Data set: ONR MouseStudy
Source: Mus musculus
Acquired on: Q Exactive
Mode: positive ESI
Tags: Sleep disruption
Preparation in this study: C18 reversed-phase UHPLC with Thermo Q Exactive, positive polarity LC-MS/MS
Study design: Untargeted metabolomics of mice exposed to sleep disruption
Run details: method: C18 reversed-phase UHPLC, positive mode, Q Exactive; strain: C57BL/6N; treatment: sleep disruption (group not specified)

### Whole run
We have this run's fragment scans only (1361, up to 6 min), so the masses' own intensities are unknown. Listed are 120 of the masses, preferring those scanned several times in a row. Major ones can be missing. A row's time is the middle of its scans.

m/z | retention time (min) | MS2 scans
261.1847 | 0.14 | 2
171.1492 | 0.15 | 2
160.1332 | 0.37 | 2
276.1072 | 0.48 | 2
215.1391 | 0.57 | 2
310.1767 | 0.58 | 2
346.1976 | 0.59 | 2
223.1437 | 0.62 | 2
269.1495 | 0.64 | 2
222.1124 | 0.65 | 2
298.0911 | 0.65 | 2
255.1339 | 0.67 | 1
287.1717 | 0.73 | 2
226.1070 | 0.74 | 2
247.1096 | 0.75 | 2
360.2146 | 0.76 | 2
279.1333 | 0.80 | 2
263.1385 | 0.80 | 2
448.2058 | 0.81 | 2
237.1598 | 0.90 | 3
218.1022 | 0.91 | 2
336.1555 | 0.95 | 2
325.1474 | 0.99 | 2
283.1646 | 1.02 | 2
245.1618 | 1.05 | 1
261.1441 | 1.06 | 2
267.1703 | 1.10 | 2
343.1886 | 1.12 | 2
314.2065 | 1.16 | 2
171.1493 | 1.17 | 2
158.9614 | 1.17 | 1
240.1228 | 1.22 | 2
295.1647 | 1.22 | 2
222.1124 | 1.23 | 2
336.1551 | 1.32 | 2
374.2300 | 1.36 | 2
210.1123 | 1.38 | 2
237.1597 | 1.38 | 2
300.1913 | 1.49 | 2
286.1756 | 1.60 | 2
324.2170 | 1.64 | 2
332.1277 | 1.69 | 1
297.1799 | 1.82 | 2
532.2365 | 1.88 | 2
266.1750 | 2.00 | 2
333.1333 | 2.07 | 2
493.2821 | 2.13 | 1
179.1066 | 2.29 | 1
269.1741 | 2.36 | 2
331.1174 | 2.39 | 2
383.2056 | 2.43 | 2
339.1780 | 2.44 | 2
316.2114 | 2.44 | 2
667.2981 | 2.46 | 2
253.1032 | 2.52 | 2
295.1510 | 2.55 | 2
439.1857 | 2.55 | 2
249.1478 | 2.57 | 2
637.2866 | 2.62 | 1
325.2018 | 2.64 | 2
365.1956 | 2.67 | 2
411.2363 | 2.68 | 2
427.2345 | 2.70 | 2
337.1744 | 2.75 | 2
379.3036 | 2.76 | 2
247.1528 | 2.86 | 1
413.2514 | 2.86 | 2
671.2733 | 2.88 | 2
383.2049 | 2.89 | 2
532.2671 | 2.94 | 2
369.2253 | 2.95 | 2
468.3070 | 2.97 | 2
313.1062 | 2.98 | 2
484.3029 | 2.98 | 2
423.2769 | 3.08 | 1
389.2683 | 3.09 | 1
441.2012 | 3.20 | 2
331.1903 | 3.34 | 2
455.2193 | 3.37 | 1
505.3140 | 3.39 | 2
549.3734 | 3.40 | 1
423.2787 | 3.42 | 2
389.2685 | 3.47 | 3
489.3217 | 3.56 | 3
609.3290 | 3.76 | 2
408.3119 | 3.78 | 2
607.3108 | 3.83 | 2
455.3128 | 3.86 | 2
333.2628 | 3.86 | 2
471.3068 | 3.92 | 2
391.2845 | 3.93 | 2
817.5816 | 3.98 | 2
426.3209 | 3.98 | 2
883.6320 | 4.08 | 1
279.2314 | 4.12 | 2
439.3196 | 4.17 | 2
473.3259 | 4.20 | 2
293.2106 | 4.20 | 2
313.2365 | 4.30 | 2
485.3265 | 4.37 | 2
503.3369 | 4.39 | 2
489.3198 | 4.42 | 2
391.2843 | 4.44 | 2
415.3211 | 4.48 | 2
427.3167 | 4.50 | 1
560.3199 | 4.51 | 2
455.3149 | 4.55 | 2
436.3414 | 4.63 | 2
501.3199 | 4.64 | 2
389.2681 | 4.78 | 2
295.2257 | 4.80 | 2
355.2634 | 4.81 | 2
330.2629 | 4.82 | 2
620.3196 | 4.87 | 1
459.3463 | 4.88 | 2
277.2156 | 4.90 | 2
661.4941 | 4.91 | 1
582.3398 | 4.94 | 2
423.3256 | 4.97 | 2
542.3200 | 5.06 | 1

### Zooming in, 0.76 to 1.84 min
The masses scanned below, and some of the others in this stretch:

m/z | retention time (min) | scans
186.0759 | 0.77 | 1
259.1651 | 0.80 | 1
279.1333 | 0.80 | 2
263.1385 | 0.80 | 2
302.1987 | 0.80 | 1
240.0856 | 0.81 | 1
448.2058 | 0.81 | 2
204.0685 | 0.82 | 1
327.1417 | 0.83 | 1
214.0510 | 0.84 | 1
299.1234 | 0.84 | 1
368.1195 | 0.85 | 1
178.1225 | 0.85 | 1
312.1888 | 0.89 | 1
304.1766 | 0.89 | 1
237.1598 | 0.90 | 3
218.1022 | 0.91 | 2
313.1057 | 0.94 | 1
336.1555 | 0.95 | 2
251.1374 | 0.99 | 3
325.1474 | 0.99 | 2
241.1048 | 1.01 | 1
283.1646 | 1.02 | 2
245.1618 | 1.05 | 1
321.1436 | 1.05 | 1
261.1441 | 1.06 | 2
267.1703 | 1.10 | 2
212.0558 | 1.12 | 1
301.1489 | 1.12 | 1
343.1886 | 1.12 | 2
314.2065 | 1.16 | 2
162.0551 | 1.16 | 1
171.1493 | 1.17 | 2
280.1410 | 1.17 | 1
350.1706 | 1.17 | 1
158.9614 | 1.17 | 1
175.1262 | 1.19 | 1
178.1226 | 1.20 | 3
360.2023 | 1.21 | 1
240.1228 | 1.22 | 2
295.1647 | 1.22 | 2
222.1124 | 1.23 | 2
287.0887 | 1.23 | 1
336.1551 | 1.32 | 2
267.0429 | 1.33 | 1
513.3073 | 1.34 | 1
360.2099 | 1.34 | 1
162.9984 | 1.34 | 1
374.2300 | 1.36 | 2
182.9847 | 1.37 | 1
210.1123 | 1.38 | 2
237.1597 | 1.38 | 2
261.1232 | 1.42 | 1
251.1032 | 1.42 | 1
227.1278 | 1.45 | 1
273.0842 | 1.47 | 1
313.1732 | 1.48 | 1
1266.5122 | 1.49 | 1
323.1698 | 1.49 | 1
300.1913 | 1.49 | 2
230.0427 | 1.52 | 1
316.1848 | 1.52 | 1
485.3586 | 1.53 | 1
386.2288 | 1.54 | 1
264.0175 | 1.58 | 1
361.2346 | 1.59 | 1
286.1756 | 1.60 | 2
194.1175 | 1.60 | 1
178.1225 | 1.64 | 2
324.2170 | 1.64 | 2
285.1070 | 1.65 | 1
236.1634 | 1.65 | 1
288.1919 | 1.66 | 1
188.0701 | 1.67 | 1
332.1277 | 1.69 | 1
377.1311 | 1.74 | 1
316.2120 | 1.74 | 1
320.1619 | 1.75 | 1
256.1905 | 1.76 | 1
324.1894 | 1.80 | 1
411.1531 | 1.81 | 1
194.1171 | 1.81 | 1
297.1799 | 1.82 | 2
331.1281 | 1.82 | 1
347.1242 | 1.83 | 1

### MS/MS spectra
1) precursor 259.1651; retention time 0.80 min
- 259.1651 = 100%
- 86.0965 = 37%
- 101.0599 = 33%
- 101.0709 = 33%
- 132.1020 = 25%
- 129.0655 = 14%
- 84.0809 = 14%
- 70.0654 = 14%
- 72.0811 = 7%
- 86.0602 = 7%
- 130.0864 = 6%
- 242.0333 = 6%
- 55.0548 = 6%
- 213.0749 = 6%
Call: Ion C12H23N2O4+, likely [M+H]+ of C12H22N2O4; structure open. Confidence 0.88. Likely class: Carboxylic acids and derivatives.
Peak assignments: m/z 55.0548 C4H7+; m/z 70.0654 C4H8N+; m/z 72.0811 C4H10N+; m/z 84.0809 C5H10N+; m/z 86.0602 C4H8NO+; m/z 86.0965 C5H12N+; m/z 101.0599 C5H9O2+; m/z 101.0709 C4H9N2O+; m/z 129.0655 C5H9N2O2+; m/z 130.0864 C6H12NO2+; m/z 132.1020 C6H14NO2+; m/z 259.1651 precursor

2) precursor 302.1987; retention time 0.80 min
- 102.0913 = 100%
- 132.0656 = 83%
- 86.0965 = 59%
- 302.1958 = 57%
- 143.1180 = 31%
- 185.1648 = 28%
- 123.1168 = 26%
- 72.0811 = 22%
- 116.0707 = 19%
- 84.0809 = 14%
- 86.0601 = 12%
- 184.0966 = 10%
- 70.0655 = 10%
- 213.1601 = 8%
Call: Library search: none. No confident formula. Small ions: 143.1180 C7H15N2O+, 123.1168 C9H15+, 86.0965 C5H12N+, 86.0601 C4H8NO+, 84.0809 C5H10N+, 72.0811 C4H10N+, 70.0655 C4H8N+. Often a marker: 86.0965 (leucine or isoleucine immonium); isomers are possible.

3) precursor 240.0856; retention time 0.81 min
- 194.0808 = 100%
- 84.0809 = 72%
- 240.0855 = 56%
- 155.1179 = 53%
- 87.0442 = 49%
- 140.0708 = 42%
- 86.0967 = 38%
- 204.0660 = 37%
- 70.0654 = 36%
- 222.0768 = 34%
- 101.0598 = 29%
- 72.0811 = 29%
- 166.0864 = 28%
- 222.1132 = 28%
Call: Best ion formula, uncertain: C11H14NO5+. Confidence 0.54.
Peak assignments: m/z 70.0654 C4H8N+; m/z 72.0811 C4H10N+; m/z 84.0809 C5H10N+; m/z 87.0442 C4H7O2+; m/z 101.0598 C5H9O2+; m/z 140.0708 C7H10NO2+; m/z 166.0864 C9H12NO2+; m/z 194.0808 C10H12NO3+; m/z 204.0660 C11H10NO3+; m/z 222.0768 C11H12NO4+; m/z 240.0855 precursor

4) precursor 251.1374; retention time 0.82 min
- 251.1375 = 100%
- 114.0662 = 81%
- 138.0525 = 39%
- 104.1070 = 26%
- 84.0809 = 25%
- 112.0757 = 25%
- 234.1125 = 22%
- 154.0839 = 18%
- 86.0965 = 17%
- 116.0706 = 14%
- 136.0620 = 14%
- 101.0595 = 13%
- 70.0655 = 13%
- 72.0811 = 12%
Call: Ion C11H20N2NaO3+, likely [M+Na]+ of C11H20N2O3; structure open. Confidence 0.82. Likely class: Carboxylic acids and derivatives. A better scan would help confirm this.
Chance of each structure for C11H20N2O3 [M+Na]+: Leucylproline, CC(C)CC(N)C(=O)N1CCCC1C(=O)O: 12%; Pro-ile, CCC(C)C(NC(=O)C1CCCN1)C(=O)O: 4%; H-Ile-Pro-OH, CCC(C)C(N)C(=O)N1CCCC1C(=O)O: 4%; other: 80%
Peak assignments: m/z 70.0655 C4H8N+; m/z 72.0811 C4H10N+; m/z 84.0809 C5H10N+; m/z 86.0965 C5H12N+; m/z 101.0595 C5H9O2+; m/z 104.1070 C5H14NO+; m/z 112.0757 C6H10NO+; m/z 138.0525 C5H9NNaO2+; m/z 154.0839 C6H13NNaO2+; m/z 251.1375 precursor

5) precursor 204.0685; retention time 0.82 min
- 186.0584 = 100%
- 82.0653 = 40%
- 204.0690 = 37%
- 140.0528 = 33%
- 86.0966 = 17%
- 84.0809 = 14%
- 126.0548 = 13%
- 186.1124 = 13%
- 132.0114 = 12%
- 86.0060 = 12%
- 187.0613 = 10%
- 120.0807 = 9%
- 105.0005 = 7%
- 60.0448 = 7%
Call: The ion is C8H14NO3S+. Confidence 0.97. Likely class: Carboxylic acids and derivatives.
Peak assignments: m/z 60.0448 C2H6NO+; m/z 82.0653 C5H8N+; m/z 84.0809 C5H10N+; m/z 86.0060 C3H4NS+; m/z 86.0966 C5H12N+; m/z 105.0005 C3H5O2S+; m/z 120.0807 C8H10N+; m/z 126.0548 C6H8NO2+; m/z 132.0114 C4H6NO2S+; m/z 140.0528 C7H10NS+; m/z 186.0584 C8H12NO2S+; m/z 204.0690 precursor

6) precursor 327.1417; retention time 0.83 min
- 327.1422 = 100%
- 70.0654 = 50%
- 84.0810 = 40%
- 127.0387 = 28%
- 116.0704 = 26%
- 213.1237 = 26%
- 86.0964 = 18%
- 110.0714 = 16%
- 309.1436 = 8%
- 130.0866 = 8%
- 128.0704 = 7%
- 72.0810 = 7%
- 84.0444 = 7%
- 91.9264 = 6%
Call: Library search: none. No confident formula. Small ions: 130.0866 C6H12NO2+, 116.0704 C5H10NO2+, 86.0964 C5H12N+, 84.0810 C5H10N+, 84.0444 C4H6NO+, 72.0810 C4H10N+, 70.0654 C4H8N+. Often a marker: 86.0964 (leucine or isoleucine immonium), 84.0810 (lysine or pipecolate immonium), 70.0654 (proline immonium); isomers are possible.

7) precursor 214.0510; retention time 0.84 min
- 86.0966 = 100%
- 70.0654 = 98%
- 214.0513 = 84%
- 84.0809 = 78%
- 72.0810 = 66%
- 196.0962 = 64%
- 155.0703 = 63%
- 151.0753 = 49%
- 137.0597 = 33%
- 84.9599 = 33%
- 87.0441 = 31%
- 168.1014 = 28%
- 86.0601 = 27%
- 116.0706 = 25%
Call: Best ion formula, uncertain: C7H13NNaO3S+. The call may need more than this one scan. Confidence 0.58.
Chance of each structure for C7H13NO3S [M+Na]+: N-acetyl-dl-methionine, CSCCC(NC(C)=O)C(=O)O: 41%; other: 59%
Peak assignments: m/z 70.0654 C4H8N+; m/z 72.0810 C4H10N+; m/z 84.0809 C5H10N+; m/z 86.0601 C4H8NO+; m/z 86.0966 C5H12N+; m/z 87.0441 C4H7O2+; m/z 116.0706 C5H10NO2+; m/z 214.0513 precursor

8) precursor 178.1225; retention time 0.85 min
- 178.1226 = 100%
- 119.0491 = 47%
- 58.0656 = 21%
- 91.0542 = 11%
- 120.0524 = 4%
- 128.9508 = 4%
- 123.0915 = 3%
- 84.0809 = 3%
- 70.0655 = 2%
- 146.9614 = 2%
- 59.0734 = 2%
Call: The ion is C11H16NO+. Confidence 1.00.
Chance of each structure for C11H16NO [M]+: (2-formylphenyl)methyl-trimethylazanium, C[N+](C)(C)Cc1ccccc1C=O: 38%; (3-formylphenyl)methyl-trimethylazanium, C[N+](C)(C)Cc1cccc(C=O)c1: 18%; trimethyl(phenacyl)azanium, C[N+](C)(C)CC(=O)c1ccccc1: 8%; (4-formylphenyl)methyl-trimethylazanium, C[N+](C)(C)Cc1ccc(C=O)cc1: 5%; other: 31%
Peak assignments: m/z 58.0656 C3H8N+; m/z 70.0655 C4H8N+; m/z 84.0809 C5H10N+; m/z 91.0542 C7H7+; m/z 119.0491 C8H7O+; m/z 178.1226 precursor

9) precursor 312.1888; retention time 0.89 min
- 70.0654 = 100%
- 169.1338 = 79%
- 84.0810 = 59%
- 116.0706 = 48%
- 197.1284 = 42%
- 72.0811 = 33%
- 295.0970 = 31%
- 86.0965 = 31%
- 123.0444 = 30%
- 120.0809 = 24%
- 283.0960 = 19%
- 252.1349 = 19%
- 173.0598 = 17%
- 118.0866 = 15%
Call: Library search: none. No confident formula. Small ions: 169.1338 C9H17N2O+, 118.0866 C5H12NO2+, 116.0706 C5H10NO2+, 86.0965 C5H12N+, 84.0810 C5H10N+, 72.0811 C4H10N+, 70.0654 C4H8N+. Often a marker: 86.0965 (leucine or isoleucine immonium), 84.0810 (lysine or pipecolate immonium), 70.0654 (proline immonium); isomers are possible.

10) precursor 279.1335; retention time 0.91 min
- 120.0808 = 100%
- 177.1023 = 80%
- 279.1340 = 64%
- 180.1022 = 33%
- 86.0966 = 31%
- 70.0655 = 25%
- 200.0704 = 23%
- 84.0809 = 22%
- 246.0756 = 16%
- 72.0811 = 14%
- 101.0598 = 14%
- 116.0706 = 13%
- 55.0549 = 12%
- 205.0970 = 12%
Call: Ion C14H19N2O4+, likely [M+H]+ of C14H18N2O4; structure open. Confidence 0.75.
Peak assignments: m/z 55.0549 C4H7+; m/z 70.0655 C4H8N+; m/z 72.0811 C4H10N+; m/z 84.0809 C5H10N+; m/z 86.0966 C5H12N+; m/z 101.0598 C5H9O2+; m/z 116.0706 C5H10NO2+; m/z 120.0808 C8H10N+; m/z 177.1023 C10H13N2O+; m/z 180.1022 C10H14NO2+; m/z 200.0704 C12H10NO2+; m/z 205.0970 C11H13N2O2+; m/z 279.1340 precursor

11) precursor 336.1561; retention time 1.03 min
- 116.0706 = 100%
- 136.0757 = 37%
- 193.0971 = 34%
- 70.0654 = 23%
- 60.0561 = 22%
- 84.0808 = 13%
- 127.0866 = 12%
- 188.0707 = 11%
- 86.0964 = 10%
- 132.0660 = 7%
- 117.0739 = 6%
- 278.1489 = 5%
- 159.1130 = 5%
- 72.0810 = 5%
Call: Ion C16H22N3O5+, likely [M+H]+ of C16H21N3O5; structure open. Confidence 0.96.
Chance of each structure for C16H21N3O5 [M+H]+: Gly-Tyr-Pro, NCC(=O)NC(Cc1ccc(O)cc1)C(=O)N1CCCC1C(=O)O: 48%; other: 52%
Peak assignments: m/z 70.0654 C4H8N+; m/z 72.0810 C4H10N+; m/z 84.0808 C5H10N+; m/z 86.0964 C5H12N+; m/z 116.0706 C5H10NO2+; m/z 127.0866 C6H11N2O+; m/z 132.0660 C5H10NO3+; m/z 136.0757 C8H10NO+; m/z 159.1130 C7H15N2O2+; m/z 188.0707 C11H10NO2+; m/z 193.0971 C10H13N2O2+; m/z 278.1489 C14H20N3O3+

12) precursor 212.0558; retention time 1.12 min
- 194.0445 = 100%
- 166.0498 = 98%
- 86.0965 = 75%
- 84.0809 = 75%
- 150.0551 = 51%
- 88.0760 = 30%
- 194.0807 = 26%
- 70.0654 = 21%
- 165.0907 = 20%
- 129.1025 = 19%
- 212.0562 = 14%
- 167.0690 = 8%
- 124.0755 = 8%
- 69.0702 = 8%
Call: Ion C9H10NO5+, likely [M+H]+ of C9H9NO5; structure open.

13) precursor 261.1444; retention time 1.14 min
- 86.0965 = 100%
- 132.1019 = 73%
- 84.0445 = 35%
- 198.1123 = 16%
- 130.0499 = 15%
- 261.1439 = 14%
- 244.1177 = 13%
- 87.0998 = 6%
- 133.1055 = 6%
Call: Neutral formula C11H20N2O5 ([M+H]+); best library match gamma-Glutamylleucine, SMILES CC(C)CC(NC(=O)CCC(N)C(=O)O)C(=O)O. Regioisomers cannot be ruled out by MS2. Compound class: Organic acids and derivatives / Carboxylic acids and derivatives.
Peak assignments: m/z 84.0445 C4H6NO+; m/z 86.0965 C5H12N+; m/z 130.0499 C5H8NO3+; m/z 132.1019 C6H14NO2+; m/z 198.1123 C10H16NO3+; m/z 244.1177 C11H18NO5+; m/z 261.1439 precursor

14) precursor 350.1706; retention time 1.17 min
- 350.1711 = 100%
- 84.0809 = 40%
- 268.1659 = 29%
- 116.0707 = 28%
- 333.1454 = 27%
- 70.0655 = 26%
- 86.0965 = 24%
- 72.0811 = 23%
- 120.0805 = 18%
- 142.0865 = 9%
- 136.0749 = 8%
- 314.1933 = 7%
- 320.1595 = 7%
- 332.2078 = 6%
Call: Ion C17H24N3O5+, likely [M+H]+ of C17H23N3O5; structure open. Confidence 0.88.
Peak assignments: m/z 70.0655 C4H8N+; m/z 72.0811 C4H10N+; m/z 84.0809 C5H10N+; m/z 86.0965 C5H12N+; m/z 116.0707 C5H10NO2+; m/z 120.0805 C8H10N+; m/z 136.0749 C8H10NO+; m/z 142.0865 C7H12NO2+; m/z 268.1659 C13H22N3O3+; m/z 320.1595 C16H22N3O4+; m/z 333.1454 C17H21N2O5+; m/z 350.1711 precursor

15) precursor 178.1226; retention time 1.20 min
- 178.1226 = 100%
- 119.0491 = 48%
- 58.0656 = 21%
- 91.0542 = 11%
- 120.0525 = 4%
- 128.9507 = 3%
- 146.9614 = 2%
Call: The ion is C11H16NO+. Confidence 1.00. Likely class: Benzene and substituted derivatives.
Chance of each structure for C11H16NO [M]+: (3-formylphenyl)methyl-trimethylazanium, C[N+](C)(C)Cc1cccc(C=O)c1: 34%; (2-formylphenyl)methyl-trimethylazanium, C[N+](C)(C)Cc1ccccc1C=O: 27%; trimethyl(phenacyl)azanium, C[N+](C)(C)CC(=O)c1ccccc1: 16%; (4-formylphenyl)methyl-trimethylazanium, C[N+](C)(C)Cc1ccc(C=O)cc1: 4%; other: 19%
Peak assignments: m/z 58.0656 C3H8N+; m/z 91.0542 C7H7+; m/z 119.0491 C8H7O+; m/z 178.1226 precursor

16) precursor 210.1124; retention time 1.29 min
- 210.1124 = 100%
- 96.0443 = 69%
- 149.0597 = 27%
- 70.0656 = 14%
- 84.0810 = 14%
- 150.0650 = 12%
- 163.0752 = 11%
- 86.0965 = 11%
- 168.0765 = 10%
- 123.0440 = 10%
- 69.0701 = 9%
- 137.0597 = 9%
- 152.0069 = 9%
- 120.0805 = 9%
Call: The ion is C11H16NO3+. Confidence 0.99.
Peak assignments: m/z 69.0701 C5H9+; m/z 70.0656 C4H8N+; m/z 84.0810 C5H10N+; m/z 86.0965 C5H12N+; m/z 96.0443 C5H6NO+; m/z 120.0805 C8H10N+; m/z 123.0440 C7H7O2+; m/z 137.0597 C8H9O2+; m/z 149.0597 C9H9O2+; m/z 163.0752 C10H11O2+; m/z 210.1124 precursor

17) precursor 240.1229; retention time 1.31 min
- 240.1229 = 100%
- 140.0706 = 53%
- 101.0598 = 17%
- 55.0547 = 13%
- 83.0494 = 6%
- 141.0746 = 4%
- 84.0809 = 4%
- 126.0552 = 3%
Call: The ion is C12H18NO4+. Confidence 0.99.
Chance of each structure for C12H17NO4 [M+H]+: CCc1c(O)c(=O)ccn1CCCCC(=O)O (in silico): 17%; other: 83%
Peak assignments: m/z 55.0547 C4H7+; m/z 83.0494 C5H7O+; m/z 84.0809 C5H10N+; m/z 101.0598 C5H9O2+; m/z 126.0552 C6H8NO2+; m/z 140.0706 C7H10NO2+; m/z 240.1229 precursor

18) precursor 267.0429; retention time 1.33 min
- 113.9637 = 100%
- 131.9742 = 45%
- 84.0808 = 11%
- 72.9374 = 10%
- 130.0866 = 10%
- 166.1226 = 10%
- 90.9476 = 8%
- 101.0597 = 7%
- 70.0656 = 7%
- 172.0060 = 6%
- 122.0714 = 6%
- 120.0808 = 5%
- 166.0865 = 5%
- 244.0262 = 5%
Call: Probably not a sample metabolite as such: iron adduct ion, FeC10H15N2O3+. Confidence 0.51.

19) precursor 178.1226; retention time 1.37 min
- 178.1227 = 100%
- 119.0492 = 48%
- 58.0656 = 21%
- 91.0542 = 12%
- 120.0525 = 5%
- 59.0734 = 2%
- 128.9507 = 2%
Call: The ion is C11H16NO+. Confidence 1.00. Likely class: Benzene and substituted derivatives.
Chance of each structure for C11H16NO [M]+: (3-formylphenyl)methyl-trimethylazanium, C[N+](C)(C)Cc1cccc(C=O)c1: 34%; (2-formylphenyl)methyl-trimethylazanium, C[N+](C)(C)Cc1ccccc1C=O: 27%; trimethyl(phenacyl)azanium, C[N+](C)(C)CC(=O)c1ccccc1: 16%; (4-formylphenyl)methyl-trimethylazanium, C[N+](C)(C)Cc1ccc(C=O)cc1: 4%; other: 19%
Peak assignments: m/z 58.0656 C3H8N+; m/z 91.0542 C7H7+; m/z 119.0492 C8H7O+; m/z 178.1227 precursor

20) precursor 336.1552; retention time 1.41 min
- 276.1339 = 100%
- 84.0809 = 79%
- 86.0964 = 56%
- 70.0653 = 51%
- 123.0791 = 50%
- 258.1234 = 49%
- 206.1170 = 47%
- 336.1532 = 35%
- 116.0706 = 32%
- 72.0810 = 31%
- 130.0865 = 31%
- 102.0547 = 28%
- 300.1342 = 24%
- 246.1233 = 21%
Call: Best ion formula, uncertain: C16H22N3O5+. Confidence 0.89.
Peak assignments: m/z 70.0653 C4H8N+; m/z 72.0810 C4H10N+; m/z 84.0809 C5H10N+; m/z 86.0964 C5H12N+; m/z 102.0547 C4H8NO2+; m/z 116.0706 C5H10NO2+; m/z 123.0791 C6H9N3+•; m/z 130.0865 C6H12NO2+; m/z 206.1170 C12H16NO2+; m/z 246.1233 C13H16N3O2+; m/z 258.1234 C14H16N3O2+; m/z 276.1339 C14H18N3O3+; m/z 300.1342 C16H18N3O3+; m/z 336.1532 precursor

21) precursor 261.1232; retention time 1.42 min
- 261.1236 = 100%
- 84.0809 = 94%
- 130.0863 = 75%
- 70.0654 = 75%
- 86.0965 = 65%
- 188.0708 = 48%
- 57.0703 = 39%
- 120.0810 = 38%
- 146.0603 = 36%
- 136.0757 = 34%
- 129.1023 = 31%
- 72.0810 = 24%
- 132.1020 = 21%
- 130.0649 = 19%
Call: The ion is C14H17N2O3+. Confidence 0.94.
Peak assignments: m/z 57.0703 C4H9+; m/z 70.0654 C4H8N+; m/z 72.0810 C4H10N+; m/z 84.0809 C5H10N+; m/z 86.0965 C5H12N+; m/z 120.0810 C8H10N+; m/z 129.1023 C6H13N2O+; m/z 130.0649 C9H8N+; m/z 130.0863 C6H12NO2+; m/z 136.0757 C8H10NO+; m/z 146.0603 C9H8NO+; m/z 188.0708 C11H10NO2+; m/z 261.1236 precursor

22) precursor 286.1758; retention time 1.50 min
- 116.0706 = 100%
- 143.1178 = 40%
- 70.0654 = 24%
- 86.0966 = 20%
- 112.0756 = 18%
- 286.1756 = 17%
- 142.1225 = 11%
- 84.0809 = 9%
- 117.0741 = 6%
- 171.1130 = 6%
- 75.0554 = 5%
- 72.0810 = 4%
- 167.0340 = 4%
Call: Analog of Valylproline (CC(C)C(N)C(=O)N1CCCC1C(=O)O); mass difference +71.0371, +C3H5NO. Likely C13H23N3O4, observed as [M+H]+. The formula is firmer than the structure.
Peak assignments: m/z 70.0654 C4H8N+; m/z 72.0810 C4H10N+; m/z 84.0809 C5H10N+; m/z 86.0966 C5H12N+; m/z 116.0706 C5H10NO2+; m/z 143.1178 C7H15N2O+; m/z 286.1756 precursor

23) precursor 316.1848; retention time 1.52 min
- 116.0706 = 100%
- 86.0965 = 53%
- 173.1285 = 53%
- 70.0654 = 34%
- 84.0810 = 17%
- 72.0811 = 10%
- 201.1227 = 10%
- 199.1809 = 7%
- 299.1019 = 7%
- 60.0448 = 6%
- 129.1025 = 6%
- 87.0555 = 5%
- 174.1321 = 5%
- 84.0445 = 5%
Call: Ion C14H26N3O5+, likely [M+H]+ of C14H25N3O5; structure open. Confidence 0.98. Likely class: Carboxylic acids and derivatives.
Chance of each structure for C14H25N3O5 [M+H]+: Ser-Ile-Pro, CCC(C)C(NC(=O)C(N)CO)C(=O)N1CCCC1C(=O)O: 17%; Ser-Leu-Pro, CC(C)CC(NC(=O)C(N)CO)C(=O)N1CCCC1C(=O)O: 5%; Ile-Ser-Pro, CCC(C)C(N)C(=O)NC(CO)C(=O)N1CCCC1C(=O)O: 5%; other: 73%
Peak assignments: m/z 60.0448 C2H6NO+; m/z 70.0654 C4H8N+; m/z 72.0811 C4H10N+; m/z 84.0445 C4H6NO+; m/z 84.0810 C5H10N+; m/z 86.0965 C5H12N+; m/z 87.0555 C3H7N2O+; m/z 116.0706 C5H10NO2+; m/z 129.1025 C6H13N2O+; m/z 173.1285 C8H17N2O2+; m/z 199.1809 C11H23N2O+; m/z 201.1227 C9H17N2O3+

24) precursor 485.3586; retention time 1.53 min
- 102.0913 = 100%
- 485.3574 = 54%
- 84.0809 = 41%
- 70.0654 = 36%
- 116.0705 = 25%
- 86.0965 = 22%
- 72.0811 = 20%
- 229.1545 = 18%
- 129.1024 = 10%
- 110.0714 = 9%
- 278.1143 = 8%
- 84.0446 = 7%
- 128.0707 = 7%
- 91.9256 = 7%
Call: Tentatively CC1(C)CC(OC(=O)CCC(=O)OC2CC(C)(C)N(CCO)C(C)(C)C2)CC(C)(C)N1CCO (C26H48N2O6, [M+H]+). A better scan would help confirm this. Confidence 0.63.
Chance of each structure for C26H48N2O6 [M+H]+: CC1(C)CC(OC(=O)CCC(=O)OC2CC(C)(C)N(CCO)C(C)(C)C2)CC(C)(C)N1CCO: 63%; CCON1C(C)(C)CC(OC(=O)CCC(=O)OC2CC(C)(C)N(OCC)C(C)(C)C2)CC1(C)C: 3%; other: 34%
Peak assignments: m/z 70.0654 C4H8N+; m/z 72.0811 C4H10N+; m/z 84.0446 C4H6NO+; m/z 84.0809 C5H10N+; m/z 86.0965 C5H12N+; m/z 102.0913 C5H12NO+; m/z 116.0705 C5H10NO2+; m/z 128.0707 C6H10NO2+; m/z 129.1024 C6H13N2O+; m/z 229.1545 C11H21N2O3+; m/z 485.3574 precursor

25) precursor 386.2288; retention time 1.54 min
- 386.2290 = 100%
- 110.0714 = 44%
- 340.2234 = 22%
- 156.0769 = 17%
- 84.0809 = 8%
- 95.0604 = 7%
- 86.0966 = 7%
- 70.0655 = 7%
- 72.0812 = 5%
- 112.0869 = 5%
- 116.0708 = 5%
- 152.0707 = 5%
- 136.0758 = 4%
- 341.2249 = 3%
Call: Best ion formula, uncertain: C18H32N3O6+. Confidence 0.89. Likely class: Carboxylic acids and derivatives.
Peak assignments: m/z 70.0655 C4H8N+; m/z 72.0812 C4H10N+; m/z 84.0809 C5H10N+; m/z 86.0966 C5H12N+; m/z 95.0604 C5H7N2+; m/z 110.0714 C5H8N3+; m/z 112.0869 C5H10N3+; m/z 116.0708 C5H10NO2+; m/z 136.0758 C8H10NO+; m/z 152.0707 C8H10NO2+; m/z 156.0769 C6H10N3O2+; m/z 340.2234 C17H30N3O4+; m/z 386.2290 precursor

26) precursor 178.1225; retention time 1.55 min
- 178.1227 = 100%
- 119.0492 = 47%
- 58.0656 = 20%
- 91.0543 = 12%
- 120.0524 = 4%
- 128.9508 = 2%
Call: The ion is C11H16NO+. Confidence 1.00. Likely class: Benzene and substituted derivatives.
Chance of each structure for C11H16NO [M]+: (3-formylphenyl)methyl-trimethylazanium, C[N+](C)(C)Cc1cccc(C=O)c1: 34%; (2-formylphenyl)methyl-trimethylazanium, C[N+](C)(C)Cc1ccccc1C=O: 27%; trimethyl(phenacyl)azanium, C[N+](C)(C)CC(=O)c1ccccc1: 16%; (4-formylphenyl)methyl-trimethylazanium, C[N+](C)(C)Cc1ccc(C=O)cc1: 4%; other: 19%
Peak assignments: m/z 58.0656 C3H8N+; m/z 91.0543 C7H7+; m/z 119.0492 C8H7O+; m/z 178.1227 precursor

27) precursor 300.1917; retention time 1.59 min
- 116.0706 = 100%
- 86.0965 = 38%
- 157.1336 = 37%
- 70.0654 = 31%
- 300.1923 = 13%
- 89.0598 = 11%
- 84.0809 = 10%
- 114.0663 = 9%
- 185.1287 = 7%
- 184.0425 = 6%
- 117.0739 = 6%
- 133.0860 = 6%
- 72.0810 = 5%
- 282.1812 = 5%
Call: Ion C14H26N3O4+, likely [M+H]+ of C14H25N3O4; structure open. Confidence 0.97. Likely class: Carboxylic acids and derivatives.
Chance of each structure for C14H25N3O4 [M+H]+: Ala-Ile-Pro, CCC(C)C(NC(=O)C(C)N)C(=O)N1CCCC1C(=O)O: 50%; Ala-Leu-Pro, CC(C)CC(NC(=O)C(C)N)C(=O)N1CCCC1C(=O)O: 4%; Leu-Ala-Pro, CC(C)CC(N)C(=O)NC(C)C(=O)N1CCCC1C(=O)O: 3%; other: 43%
Peak assignments: m/z 70.0654 C4H8N+; m/z 72.0810 C4H10N+; m/z 84.0809 C5H10N+; m/z 86.0965 C5H12N+; m/z 114.0663 C4H8N3O+; m/z 116.0706 C5H10NO2+; m/z 157.1336 C8H17N2O+; m/z 185.1287 C9H17N2O2+; m/z 282.1812 C14H24N3O3+; m/z 300.1923 precursor

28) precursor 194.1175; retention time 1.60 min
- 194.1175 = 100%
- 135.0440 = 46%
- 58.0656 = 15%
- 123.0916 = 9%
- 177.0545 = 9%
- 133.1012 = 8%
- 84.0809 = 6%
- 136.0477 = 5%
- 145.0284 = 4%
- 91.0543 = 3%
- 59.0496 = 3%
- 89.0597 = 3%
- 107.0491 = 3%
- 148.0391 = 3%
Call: The ion is C11H16NO2+. Confidence 0.97.
Peak assignments: m/z 58.0656 C3H8N+; m/z 59.0496 C3H7O+; m/z 84.0809 C5H10N+; m/z 91.0543 C7H7+; m/z 107.0491 C7H7O+; m/z 135.0440 C8H7O2+; m/z 194.1175 precursor

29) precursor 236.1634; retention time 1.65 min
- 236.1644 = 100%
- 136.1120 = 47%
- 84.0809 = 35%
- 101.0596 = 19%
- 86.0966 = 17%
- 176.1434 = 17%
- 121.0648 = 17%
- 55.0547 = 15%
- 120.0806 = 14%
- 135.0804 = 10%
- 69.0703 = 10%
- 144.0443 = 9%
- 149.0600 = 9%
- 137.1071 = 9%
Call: The ion is C14H22NO2+. Confidence 0.99.
Peak assignments: m/z 55.0547 C4H7+; m/z 69.0703 C5H9+; m/z 84.0809 C5H10N+; m/z 86.0966 C5H12N+; m/z 101.0596 C5H9O2+; m/z 120.0806 C8H10N+; m/z 121.0648 C8H9O+; m/z 135.0804 C9H11O+; m/z 136.1120 C9H14N+; m/z 149.0600 C9H9O2+; m/z 176.1434 C12H18N+; m/z 236.1644 precursor

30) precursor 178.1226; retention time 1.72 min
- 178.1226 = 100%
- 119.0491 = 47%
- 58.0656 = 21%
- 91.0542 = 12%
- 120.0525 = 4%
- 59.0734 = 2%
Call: The ion is C11H16NO+. Confidence 1.00. Likely class: Benzene and substituted derivatives.
Chance of each structure for C11H16NO [M]+: (3-formylphenyl)methyl-trimethylazanium, C[N+](C)(C)Cc1cccc(C=O)c1: 18%; (2-formylphenyl)methyl-trimethylazanium, C[N+](C)(C)Cc1ccccc1C=O: 18%; trimethyl(phenacyl)azanium, C[N+](C)(C)CC(=O)c1ccccc1: 16%; (4-formylphenyl)methyl-trimethylazanium, C[N+](C)(C)Cc1ccc(C=O)cc1: 4%; other: 44%
Peak assignments: m/z 58.0656 C3H8N+; m/z 91.0542 C7H7+; m/z 119.0491 C8H7O+; m/z 178.1226 precursor

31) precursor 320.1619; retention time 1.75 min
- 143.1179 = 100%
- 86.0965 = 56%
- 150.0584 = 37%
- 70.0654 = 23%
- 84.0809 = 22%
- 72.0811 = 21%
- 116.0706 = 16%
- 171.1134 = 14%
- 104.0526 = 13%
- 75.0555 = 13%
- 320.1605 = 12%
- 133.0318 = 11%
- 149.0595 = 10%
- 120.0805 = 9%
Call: Ion C13H26N3O4S+, likely [M+H]+ of C13H25N3O4S; structure open. Confidence 0.98.
Chance of each structure for C13H25N3O4S [M+H]+: Gly-Ile-Met, CCC(C)C(NC(=O)CN)C(=O)NC(CCSC)C(=O)O: 18%; other: 82%
Peak assignments: m/z 70.0654 C4H8N+; m/z 72.0811 C4H10N+; m/z 75.0555 C2H7N2O+; m/z 84.0809 C5H10N+; m/z 86.0965 C5H12N+; m/z 104.0526 C4H10NS+; m/z 116.0706 C5H10NO2+; m/z 120.0805 C8H10N+; m/z 133.0318 C5H9O2S+; m/z 143.1179 C7H15N2O+; m/z 149.0595 C9H9O2+; m/z 150.0584 C5H12NO2S+; m/z 171.1134 C8H15N2O2+; m/z 320.1605 precursor

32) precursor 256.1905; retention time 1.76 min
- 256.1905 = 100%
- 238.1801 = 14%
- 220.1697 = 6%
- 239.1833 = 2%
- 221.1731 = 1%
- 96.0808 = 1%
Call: Ion C14H26NO3+, likely [M+H]+ of C14H25NO3; structure open. Confidence 0.89.
Peak assignments: m/z 96.0808 C6H10N+; m/z 220.1697 C14H22NO+; m/z 238.1801 C14H24NO2+; m/z 256.1905 precursor

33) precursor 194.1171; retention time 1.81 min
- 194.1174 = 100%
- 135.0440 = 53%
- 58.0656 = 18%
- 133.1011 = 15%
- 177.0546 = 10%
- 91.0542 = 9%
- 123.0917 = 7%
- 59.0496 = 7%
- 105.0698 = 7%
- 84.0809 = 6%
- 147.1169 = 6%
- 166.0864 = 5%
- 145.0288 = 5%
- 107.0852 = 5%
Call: The ion is C11H16NO2+. Confidence 0.97.
Peak assignments: m/z 58.0656 C3H8N+; m/z 59.0496 C3H7O+; m/z 84.0809 C5H10N+; m/z 91.0542 C7H7+; m/z 105.0698 C8H9+; m/z 107.0852 C8H11+; m/z 135.0440 C8H7O2+; m/z 166.0864 C9H12NO2+; m/z 194.1174 precursor

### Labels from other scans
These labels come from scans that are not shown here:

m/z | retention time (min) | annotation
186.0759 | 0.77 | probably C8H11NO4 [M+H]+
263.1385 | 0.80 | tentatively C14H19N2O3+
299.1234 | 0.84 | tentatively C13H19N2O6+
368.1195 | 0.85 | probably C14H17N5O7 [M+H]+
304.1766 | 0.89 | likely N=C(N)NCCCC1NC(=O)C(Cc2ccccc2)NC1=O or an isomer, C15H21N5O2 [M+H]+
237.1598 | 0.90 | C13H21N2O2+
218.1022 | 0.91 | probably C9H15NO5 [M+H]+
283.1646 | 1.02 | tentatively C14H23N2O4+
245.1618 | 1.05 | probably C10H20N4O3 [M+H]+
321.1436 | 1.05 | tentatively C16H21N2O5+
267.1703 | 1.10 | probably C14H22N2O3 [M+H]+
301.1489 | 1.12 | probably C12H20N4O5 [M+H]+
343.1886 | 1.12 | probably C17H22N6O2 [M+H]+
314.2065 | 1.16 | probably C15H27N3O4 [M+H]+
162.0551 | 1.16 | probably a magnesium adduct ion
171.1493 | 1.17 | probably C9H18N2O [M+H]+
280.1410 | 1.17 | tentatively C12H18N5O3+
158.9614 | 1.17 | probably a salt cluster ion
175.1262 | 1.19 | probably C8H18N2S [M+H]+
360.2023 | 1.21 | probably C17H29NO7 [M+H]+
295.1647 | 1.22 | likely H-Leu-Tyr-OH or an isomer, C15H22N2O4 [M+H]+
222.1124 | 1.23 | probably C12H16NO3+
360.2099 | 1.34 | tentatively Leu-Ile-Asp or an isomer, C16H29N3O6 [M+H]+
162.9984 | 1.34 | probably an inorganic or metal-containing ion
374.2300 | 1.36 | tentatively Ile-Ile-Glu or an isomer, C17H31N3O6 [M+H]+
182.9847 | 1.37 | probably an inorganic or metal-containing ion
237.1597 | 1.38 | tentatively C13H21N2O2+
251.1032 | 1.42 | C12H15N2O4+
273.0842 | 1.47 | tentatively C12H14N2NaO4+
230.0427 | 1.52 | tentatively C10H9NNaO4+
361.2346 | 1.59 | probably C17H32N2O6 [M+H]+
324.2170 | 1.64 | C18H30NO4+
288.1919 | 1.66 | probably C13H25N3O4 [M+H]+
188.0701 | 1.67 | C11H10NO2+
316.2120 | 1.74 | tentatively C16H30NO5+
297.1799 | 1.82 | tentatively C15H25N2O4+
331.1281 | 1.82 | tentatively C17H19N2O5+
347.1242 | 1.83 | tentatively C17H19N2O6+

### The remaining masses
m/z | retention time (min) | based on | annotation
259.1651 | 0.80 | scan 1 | probably C12H22N2O4 [M+H]+
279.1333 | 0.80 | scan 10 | probably C14H18N2O4 [M+H]+
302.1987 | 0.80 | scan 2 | no label
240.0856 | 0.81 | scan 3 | tentatively C11H14NO5+
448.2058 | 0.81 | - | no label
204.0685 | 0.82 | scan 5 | C8H14NO3S+
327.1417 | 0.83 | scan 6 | no label
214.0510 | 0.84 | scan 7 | tentatively C7H13NNaO3S+
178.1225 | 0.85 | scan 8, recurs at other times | C11H16NO+ (perhaps background, or a peak's tail)
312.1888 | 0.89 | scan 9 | no label
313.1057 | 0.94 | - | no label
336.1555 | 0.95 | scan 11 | probably C16H21N3O5 [M+H]+
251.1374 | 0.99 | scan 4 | probably C11H20N2O3 [M+Na]+
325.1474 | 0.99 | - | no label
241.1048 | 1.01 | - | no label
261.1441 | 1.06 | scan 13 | putatively gamma-Glutamylleucine or an isomer, C11H20N2O5 [M+H]+
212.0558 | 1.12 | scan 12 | probably C9H9NO5 [M+H]+
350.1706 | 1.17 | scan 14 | probably C17H23N3O5 [M+H]+
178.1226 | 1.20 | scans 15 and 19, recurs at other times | C11H16NO+ (perhaps background, or a peak's tail)
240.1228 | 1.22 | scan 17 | C12H18NO4+
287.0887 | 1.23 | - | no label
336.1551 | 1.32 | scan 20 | tentatively C16H22N3O5+
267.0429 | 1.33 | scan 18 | probably an iron adduct ion
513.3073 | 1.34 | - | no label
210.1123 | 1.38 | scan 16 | C11H16NO3+
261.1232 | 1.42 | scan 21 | C14H17N2O3+
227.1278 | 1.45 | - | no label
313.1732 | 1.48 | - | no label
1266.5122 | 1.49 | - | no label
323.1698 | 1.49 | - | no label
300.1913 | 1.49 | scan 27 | probably C14H25N3O4 [M+H]+
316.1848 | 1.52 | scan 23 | probably C14H25N3O5 [M+H]+
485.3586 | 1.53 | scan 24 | tentatively CC1(C)CC(OC(=O)CCC(=O)OC2CC(C)(C)N(CCO)C(C)(C)C2)CC(C)(C)N1CCO, C26H48N2O6 [M+H]+, usually a lab contaminant
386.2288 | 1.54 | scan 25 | tentatively C18H32N3O6+
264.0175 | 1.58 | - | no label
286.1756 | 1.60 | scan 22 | probably C13H23N3O4 [M+H]+
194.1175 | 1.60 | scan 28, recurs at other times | C11H16NO2+ (perhaps background, or a peak's tail)
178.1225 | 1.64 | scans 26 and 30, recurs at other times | C11H16NO+ (perhaps background, or a peak's tail)
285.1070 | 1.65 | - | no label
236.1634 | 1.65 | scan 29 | C14H22NO2+
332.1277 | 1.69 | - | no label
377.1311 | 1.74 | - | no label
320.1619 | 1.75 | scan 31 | probably C13H25N3O4S [M+H]+
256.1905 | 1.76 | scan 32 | probably C14H25NO3 [M+H]+
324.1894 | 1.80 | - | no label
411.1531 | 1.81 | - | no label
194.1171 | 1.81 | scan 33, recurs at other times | C11H16NO2+ (perhaps background, or a peak's tail)